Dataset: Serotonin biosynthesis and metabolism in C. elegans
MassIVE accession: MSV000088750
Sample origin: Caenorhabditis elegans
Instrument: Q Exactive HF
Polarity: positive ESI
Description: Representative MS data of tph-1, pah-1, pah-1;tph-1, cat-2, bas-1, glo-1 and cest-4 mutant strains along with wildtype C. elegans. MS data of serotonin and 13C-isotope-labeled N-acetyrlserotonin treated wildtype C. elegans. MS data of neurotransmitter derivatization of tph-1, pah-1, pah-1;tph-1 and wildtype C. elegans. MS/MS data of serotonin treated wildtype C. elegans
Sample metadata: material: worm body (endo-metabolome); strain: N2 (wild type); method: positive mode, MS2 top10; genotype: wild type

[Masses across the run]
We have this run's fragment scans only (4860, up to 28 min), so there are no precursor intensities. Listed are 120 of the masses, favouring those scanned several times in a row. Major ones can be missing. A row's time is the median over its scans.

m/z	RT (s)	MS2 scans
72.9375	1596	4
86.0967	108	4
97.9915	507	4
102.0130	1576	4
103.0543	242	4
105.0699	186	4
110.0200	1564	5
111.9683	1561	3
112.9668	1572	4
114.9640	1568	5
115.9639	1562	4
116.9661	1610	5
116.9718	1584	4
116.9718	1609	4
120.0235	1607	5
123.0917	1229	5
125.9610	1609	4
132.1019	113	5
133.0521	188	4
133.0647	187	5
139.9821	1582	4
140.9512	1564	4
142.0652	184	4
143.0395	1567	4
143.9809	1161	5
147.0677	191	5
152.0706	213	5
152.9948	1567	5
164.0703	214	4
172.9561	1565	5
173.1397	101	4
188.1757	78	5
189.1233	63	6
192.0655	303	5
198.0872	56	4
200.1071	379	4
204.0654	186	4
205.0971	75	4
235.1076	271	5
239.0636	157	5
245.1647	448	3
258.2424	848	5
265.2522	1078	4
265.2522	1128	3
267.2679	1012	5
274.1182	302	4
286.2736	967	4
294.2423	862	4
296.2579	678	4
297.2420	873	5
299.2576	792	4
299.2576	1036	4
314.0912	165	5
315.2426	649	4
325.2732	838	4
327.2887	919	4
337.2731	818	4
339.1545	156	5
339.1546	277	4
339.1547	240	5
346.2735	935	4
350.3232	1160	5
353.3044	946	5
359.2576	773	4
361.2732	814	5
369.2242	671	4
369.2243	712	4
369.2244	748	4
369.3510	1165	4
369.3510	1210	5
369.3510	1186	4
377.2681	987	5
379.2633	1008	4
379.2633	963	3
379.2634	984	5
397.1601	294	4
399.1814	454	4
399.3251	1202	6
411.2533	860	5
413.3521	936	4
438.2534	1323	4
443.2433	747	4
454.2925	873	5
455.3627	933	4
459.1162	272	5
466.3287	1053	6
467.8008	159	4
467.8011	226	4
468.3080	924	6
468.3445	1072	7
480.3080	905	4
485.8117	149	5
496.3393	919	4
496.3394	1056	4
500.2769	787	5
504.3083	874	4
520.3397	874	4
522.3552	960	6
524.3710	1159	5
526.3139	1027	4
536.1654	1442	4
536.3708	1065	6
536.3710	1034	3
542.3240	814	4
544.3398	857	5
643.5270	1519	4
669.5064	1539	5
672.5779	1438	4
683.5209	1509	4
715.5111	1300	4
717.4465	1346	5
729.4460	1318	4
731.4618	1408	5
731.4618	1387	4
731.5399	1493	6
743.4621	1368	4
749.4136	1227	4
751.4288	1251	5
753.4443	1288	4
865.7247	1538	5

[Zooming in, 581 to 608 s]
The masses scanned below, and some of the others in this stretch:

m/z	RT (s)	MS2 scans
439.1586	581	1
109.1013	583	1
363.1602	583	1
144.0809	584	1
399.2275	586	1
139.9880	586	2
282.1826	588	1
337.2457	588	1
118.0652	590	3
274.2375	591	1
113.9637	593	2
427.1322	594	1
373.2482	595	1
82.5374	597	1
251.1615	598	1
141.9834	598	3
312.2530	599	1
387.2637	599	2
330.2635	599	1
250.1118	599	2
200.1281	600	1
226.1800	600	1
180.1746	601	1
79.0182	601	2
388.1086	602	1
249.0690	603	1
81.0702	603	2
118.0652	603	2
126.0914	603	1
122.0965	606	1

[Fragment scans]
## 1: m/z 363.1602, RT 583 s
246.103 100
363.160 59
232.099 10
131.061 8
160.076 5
Likely formula C24H18N4 ([M+H]+, ion C24H19N4+). Likely class: Indoles and derivatives.
Peak assignments: 131.061 C8H7N2+; 232.099 C16H12N2+•; 246.103 C16H12N3+; 363.160 precursor

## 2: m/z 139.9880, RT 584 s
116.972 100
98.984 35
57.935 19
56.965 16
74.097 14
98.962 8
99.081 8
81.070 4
Reads as inorganic or metal-containing ion.

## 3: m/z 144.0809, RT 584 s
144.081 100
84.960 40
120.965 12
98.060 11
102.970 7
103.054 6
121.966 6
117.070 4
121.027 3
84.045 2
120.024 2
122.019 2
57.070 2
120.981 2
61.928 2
Best ion formula, uncertain: C10H10N+.

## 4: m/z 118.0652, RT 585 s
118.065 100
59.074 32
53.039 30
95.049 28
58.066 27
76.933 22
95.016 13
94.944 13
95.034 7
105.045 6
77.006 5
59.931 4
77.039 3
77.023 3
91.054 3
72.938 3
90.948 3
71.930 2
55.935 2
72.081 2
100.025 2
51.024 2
The ion is C8H8N+.

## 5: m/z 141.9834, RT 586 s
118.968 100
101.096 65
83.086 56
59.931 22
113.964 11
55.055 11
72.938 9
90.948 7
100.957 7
Reads as inorganic or metal-containing ion.

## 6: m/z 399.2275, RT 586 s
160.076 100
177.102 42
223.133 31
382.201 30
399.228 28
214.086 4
The ion is C23H31N2O4+. Likely class: Indoles and derivatives.
Peak assignments: 160.076 C10H10NO+; 177.102 C10H13N2O+; 214.086 C13H12NO2+; 223.133 C13H19O3+; 382.201 C23H28NO4+; 399.228 precursor

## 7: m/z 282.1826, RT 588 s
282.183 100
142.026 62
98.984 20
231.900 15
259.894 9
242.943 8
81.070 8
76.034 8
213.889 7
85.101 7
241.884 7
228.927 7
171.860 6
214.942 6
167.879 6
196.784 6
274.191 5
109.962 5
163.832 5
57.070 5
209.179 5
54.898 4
Small ions: 85.101 C6H13+, 81.070 C6H9+, 57.070 C4H9+. Formula: undetermined. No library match.

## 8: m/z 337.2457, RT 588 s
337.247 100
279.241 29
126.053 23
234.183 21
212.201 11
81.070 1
Likely 2-[3-(decanoylamino)propyl-dimethylazaniumyl]acetate, CCCCCCCCCC(=O)NCCC[N+](C)(C)CC(=O)[O-] (C17H34N2O3, [M+Na]+).
Peak assignments: 81.070 C6H9+; 126.053 C4H9NNaO2+; 212.201 C13H26NO+; 234.183 C13H25NNaO+; 279.241 C15H32N2NaO+; 337.247 precursor
Possible structures for C17H34N2O3 [M+Na]+ (probability): 2-[3-(decanoylamino)propyl-dimethylazaniumyl]acetate, CCCCCCCCCC(=O)NCCC[N+](C)(C)CC(=O)[O-], p=0.72; other, p=0.28

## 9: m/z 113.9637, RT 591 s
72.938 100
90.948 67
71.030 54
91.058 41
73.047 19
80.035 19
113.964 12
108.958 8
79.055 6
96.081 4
Likely iron adduct ion: FeC2H4NO+.

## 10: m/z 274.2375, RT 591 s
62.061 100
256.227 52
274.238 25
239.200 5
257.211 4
Likely formula C15H31NO3 ([M+H]+, ion C15H32NO3+). Likely class: Organonitrogen compounds.
Peak assignments: 62.061 C2H8NO+; 239.200 C15H27O2+; 256.227 C15H30NO2+; 257.211 C15H29O3+; 274.238 precursor
Possible structures for C15H31NO3 [M+H]+ (probability): CCCCCCCCCCC(O)CC(=O)NCCO (in silico), p=0.09; O=C(CCCCCCCCCCCCO)NCCO (in silico), p=0.09; other, p=0.82

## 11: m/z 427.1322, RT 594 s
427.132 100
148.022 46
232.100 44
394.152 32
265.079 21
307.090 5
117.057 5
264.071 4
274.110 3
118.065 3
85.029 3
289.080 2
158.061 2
Losses from the precursor: C6H10O5 to 265.079. Formula candidates: C22H23N2O5S+ 0.84. If right, neutral C22H22N2O5S, [M+H]+. Assuming C22H23N2O5S+: peaks explained: 307.090 C18H15N2OS+, 289.080 C18H13N2S+, 265.079 C16H13N2S+, 158.061 C10H8NO+, 148.022 C8H6NS+, 118.065 C8H8N+, 85.029 C4H5O2+. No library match.

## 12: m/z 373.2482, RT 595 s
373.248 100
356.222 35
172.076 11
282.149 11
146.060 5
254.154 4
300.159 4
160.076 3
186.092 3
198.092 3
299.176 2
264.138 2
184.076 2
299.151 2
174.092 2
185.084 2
Best ion formula, uncertain: C22H33N2O3+.
Peak assignments: 146.060 C9H8NO+; 160.076 C10H10NO+; 172.076 C11H10NO+; 174.092 C11H12NO+; 184.076 C12H10NO+; 186.092 C12H12NO+; 198.092 C13H12NO+; 254.154 C17H20NO+; 299.176 C18H23N2O2+; 300.159 C18H22NO3+; 356.222 C22H30NO3+; 373.248 precursor

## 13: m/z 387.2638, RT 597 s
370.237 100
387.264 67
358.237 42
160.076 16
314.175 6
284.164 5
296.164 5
Level 3: related to the [M+NH4]+ ion of Piperine, O=C(C=CC=Cc1ccc2c(c1)OCO2)N1CCCCC1, with +C6H12 (+84.0939 Da). Likely C23H31NO3, observed as [M+NH4]+. The formula is firmer than the structure.
Peak assignments: 160.076 C10H10NO+; 284.164 C18H22NO2+; 358.237 C22H32NO3+; 370.237 C23H32NO3+; 387.264 precursor

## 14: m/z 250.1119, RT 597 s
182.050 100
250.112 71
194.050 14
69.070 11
Likely N-(3-methylbut-2-enyl)-2-methylsulfanyl-7H-purin-6-amine, CSc1nc(NCC=C(C)C)c2[nH]cnc2n1 (C11H15N5S, [M+H]+). Likely class: Imidazopyrimidines.
Peak assignments: 69.070 C5H9+; 182.050 C6H8N5S+; 194.050 C7H8N5S+; 250.112 precursor
Possible structures for C11H15N5S [M+H]+ (probability): N-(3-methylbut-2-enyl)-2-methylsulfanyl-7H-purin-6-amine, CSc1nc(NCC=C(C)C)c2[nH]cnc2n1, p=0.74; other, p=0.26

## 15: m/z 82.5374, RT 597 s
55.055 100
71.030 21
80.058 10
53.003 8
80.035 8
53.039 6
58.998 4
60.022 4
Formula: undetermined. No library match.

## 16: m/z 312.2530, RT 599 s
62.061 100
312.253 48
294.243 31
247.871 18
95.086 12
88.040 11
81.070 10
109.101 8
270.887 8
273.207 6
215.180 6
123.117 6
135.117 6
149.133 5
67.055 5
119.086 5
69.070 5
The ion is C18H34NO3+.
Peak assignments: 62.061 C2H8NO+; 67.055 C5H7+; 69.070 C5H9+; 81.070 C6H9+; 88.040 C3H6NO2+; 95.086 C7H11+; 109.101 C8H13+; 119.086 C9H11+; 123.117 C9H15+; 135.117 C10H15+; 149.133 C11H17+; 215.180 C16H23+; 294.243 C18H32NO2+; 312.253 precursor

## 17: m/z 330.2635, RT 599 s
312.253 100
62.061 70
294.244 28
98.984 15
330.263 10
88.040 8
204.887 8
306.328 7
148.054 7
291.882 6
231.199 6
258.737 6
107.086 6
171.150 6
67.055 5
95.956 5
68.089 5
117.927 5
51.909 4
Likely formula C18H35NO4 ([M+H]+, ion C18H36NO4+).
Peak assignments: 62.061 C2H8NO+; 67.055 C5H7+; 88.040 C3H6NO2+; 107.086 C8H11+; 294.244 C18H32NO2+; 312.253 C18H34NO3+; 330.263 precursor
Possible structures for C18H35NO4 [M+H]+ (probability): O=C(O)CCCCCCCCCCCCCCC(=O)NCCO (in silico), p=0.14; other, p=0.86

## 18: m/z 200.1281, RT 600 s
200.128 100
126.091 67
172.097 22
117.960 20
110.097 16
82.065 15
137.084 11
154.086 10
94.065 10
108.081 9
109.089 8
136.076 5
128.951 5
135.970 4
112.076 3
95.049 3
Likely formula C10H17NO3 ([M+H]+, ion C10H18NO3+).
Peak assignments: 82.065 C5H8N+; 94.065 C6H8N+; 95.049 C6H7O+; 108.081 C7H10N+; 110.097 C7H12N+; 112.076 C6H10NO+; 126.091 C7H12NO+; 136.076 C8H10NO+; 137.084 C8H11NO+•; 154.086 C8H12NO2+; 172.097 C8H14NO3+; 200.128 precursor

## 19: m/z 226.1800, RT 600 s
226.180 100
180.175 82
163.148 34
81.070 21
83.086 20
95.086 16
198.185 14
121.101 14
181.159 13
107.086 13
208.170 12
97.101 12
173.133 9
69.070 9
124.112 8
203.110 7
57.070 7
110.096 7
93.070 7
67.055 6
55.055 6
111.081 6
The ion is C13H24NO2+.
Peak assignments: 55.055 C4H7+; 57.070 C4H9+; 67.055 C5H7+; 69.070 C5H9+; 81.070 C6H9+; 83.086 C6H11+; 93.070 C7H9+; 95.086 C7H11+; 97.101 C7H13+; 107.086 C8H11+; 110.096 C7H12N+; 111.081 C7H11O+; 121.101 C9H13+; 124.112 C8H14N+; 163.148 C12H19+; 173.133 C13H17+; 180.175 C12H22N+; 181.159 C12H21O+; 198.185 C12H24NO+; 208.170 C13H22NO+; 226.180 precursor
Possible structures (probability): 13-amino-13-oxotridecanoic acid, NC(=O)CCCCCCCCCCCC(=O)O as [M+H-H2O]+ (in silico), p=0.09; azacyclotetradecane-2,14-dione, O=C1CCCCCCCCCCCC(=O)N1 as [M+H]+, p=0.03; 12-(methylamino)-12-oxododecanoic acid, CNC(=O)CCCCCCCCCCC(=O)O as [M+H-H2O]+, p=0.03; other, p=0.85

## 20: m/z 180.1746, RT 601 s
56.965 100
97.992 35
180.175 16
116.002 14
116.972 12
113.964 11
The ion is C12H22N+. May be an in-source fragment. Much of the strong signal is not assigned to this ion.

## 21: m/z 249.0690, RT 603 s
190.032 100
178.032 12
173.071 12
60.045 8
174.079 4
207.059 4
Likely formula C12H12N2O2S ([M+H]+, ion C12H13N2O2S+).
Peak assignments: 60.045 C2H6NO+; 173.071 C10H9N2O+; 178.032 C9H8NOS+; 190.032 C10H8NOS+; 207.059 C10H11N2OS+

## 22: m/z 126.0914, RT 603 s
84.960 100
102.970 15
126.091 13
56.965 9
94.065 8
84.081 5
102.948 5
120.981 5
The ion is C7H12NO+. May be an in-source fragment. Much of the strong signal is not assigned to this ion.

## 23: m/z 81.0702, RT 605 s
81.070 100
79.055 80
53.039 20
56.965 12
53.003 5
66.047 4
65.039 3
Losses from the precursor: C2H4 to 53.039. Formula candidates: C6H9+ 0.60. Assuming C6H9+: assigned product ions: 65.039 C5H5+, 53.039 C4H5+. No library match.

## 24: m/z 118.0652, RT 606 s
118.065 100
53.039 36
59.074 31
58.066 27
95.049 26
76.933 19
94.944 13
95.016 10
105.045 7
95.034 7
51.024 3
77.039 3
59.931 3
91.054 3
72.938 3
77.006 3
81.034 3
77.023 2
The ion is C8H8N+.

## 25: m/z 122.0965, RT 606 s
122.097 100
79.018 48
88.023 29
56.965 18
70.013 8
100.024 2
Best ion formula, uncertain: C8H12N+. The call may need more than this one scan.

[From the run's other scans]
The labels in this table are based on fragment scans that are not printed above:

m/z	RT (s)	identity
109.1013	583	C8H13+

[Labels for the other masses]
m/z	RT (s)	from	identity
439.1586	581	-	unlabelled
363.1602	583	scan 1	probably C24H18N4 [M+H]+
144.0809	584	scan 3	tentatively C10H10N+
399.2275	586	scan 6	C23H31N2O4+
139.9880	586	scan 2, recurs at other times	probably an inorganic or metal-containing ion (perhaps background, or a peak's tail)
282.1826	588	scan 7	unlabelled
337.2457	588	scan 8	likely 2-[3-(decanoylamino)propyl-dimethylazaniumyl]acetate, C17H34N2O3 [M+Na]+, usually a lab contaminant
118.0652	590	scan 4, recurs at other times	probably C8H8N+ (perhaps background, or a peak's tail)
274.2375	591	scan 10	probably C15H31NO3 [M+H]+
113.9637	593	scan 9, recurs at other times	probably an iron adduct ion (perhaps background, or a peak's tail)
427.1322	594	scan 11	unlabelled
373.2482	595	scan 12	tentatively C22H33N2O3+
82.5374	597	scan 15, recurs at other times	unlabelled (perhaps background, or a peak's tail)
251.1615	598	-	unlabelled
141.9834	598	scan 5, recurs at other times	probably an inorganic or metal-containing ion (perhaps background, or a peak's tail)
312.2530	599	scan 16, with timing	probably [M+H-H2O]+ of the molecule that gives 330.2635 (C18H35NO4)
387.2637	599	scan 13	probably C23H31NO3 [M+NH4]+
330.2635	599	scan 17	probably C18H35NO4 [M+H]+
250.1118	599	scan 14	likely N-(3-methylbut-2-enyl)-2-methylsulfanyl-7H-purin-6-amine, C11H15N5S [M+H]+
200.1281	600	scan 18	probably C10H17NO3 [M+H]+
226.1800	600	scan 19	C13H24NO2+
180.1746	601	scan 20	probably C12H22N+ (the spectrum may be mixed)
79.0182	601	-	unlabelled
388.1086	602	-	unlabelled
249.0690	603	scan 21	probably C12H12N2O2S [M+H]+
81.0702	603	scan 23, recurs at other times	unlabelled (perhaps background, or a peak's tail)
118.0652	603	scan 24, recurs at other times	probably C8H8N+ (perhaps background, or a peak's tail)
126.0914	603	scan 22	probably C7H12NO+ (the spectrum may be mixed)
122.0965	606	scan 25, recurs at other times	tentatively C8H12N+ (perhaps background, or a peak's tail)

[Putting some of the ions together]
- At 599 s, 2 masses probably come from one molecule, C18H35NO4: 330.2635 [M+H]+ and 312.2530 [M+H-H2O]+.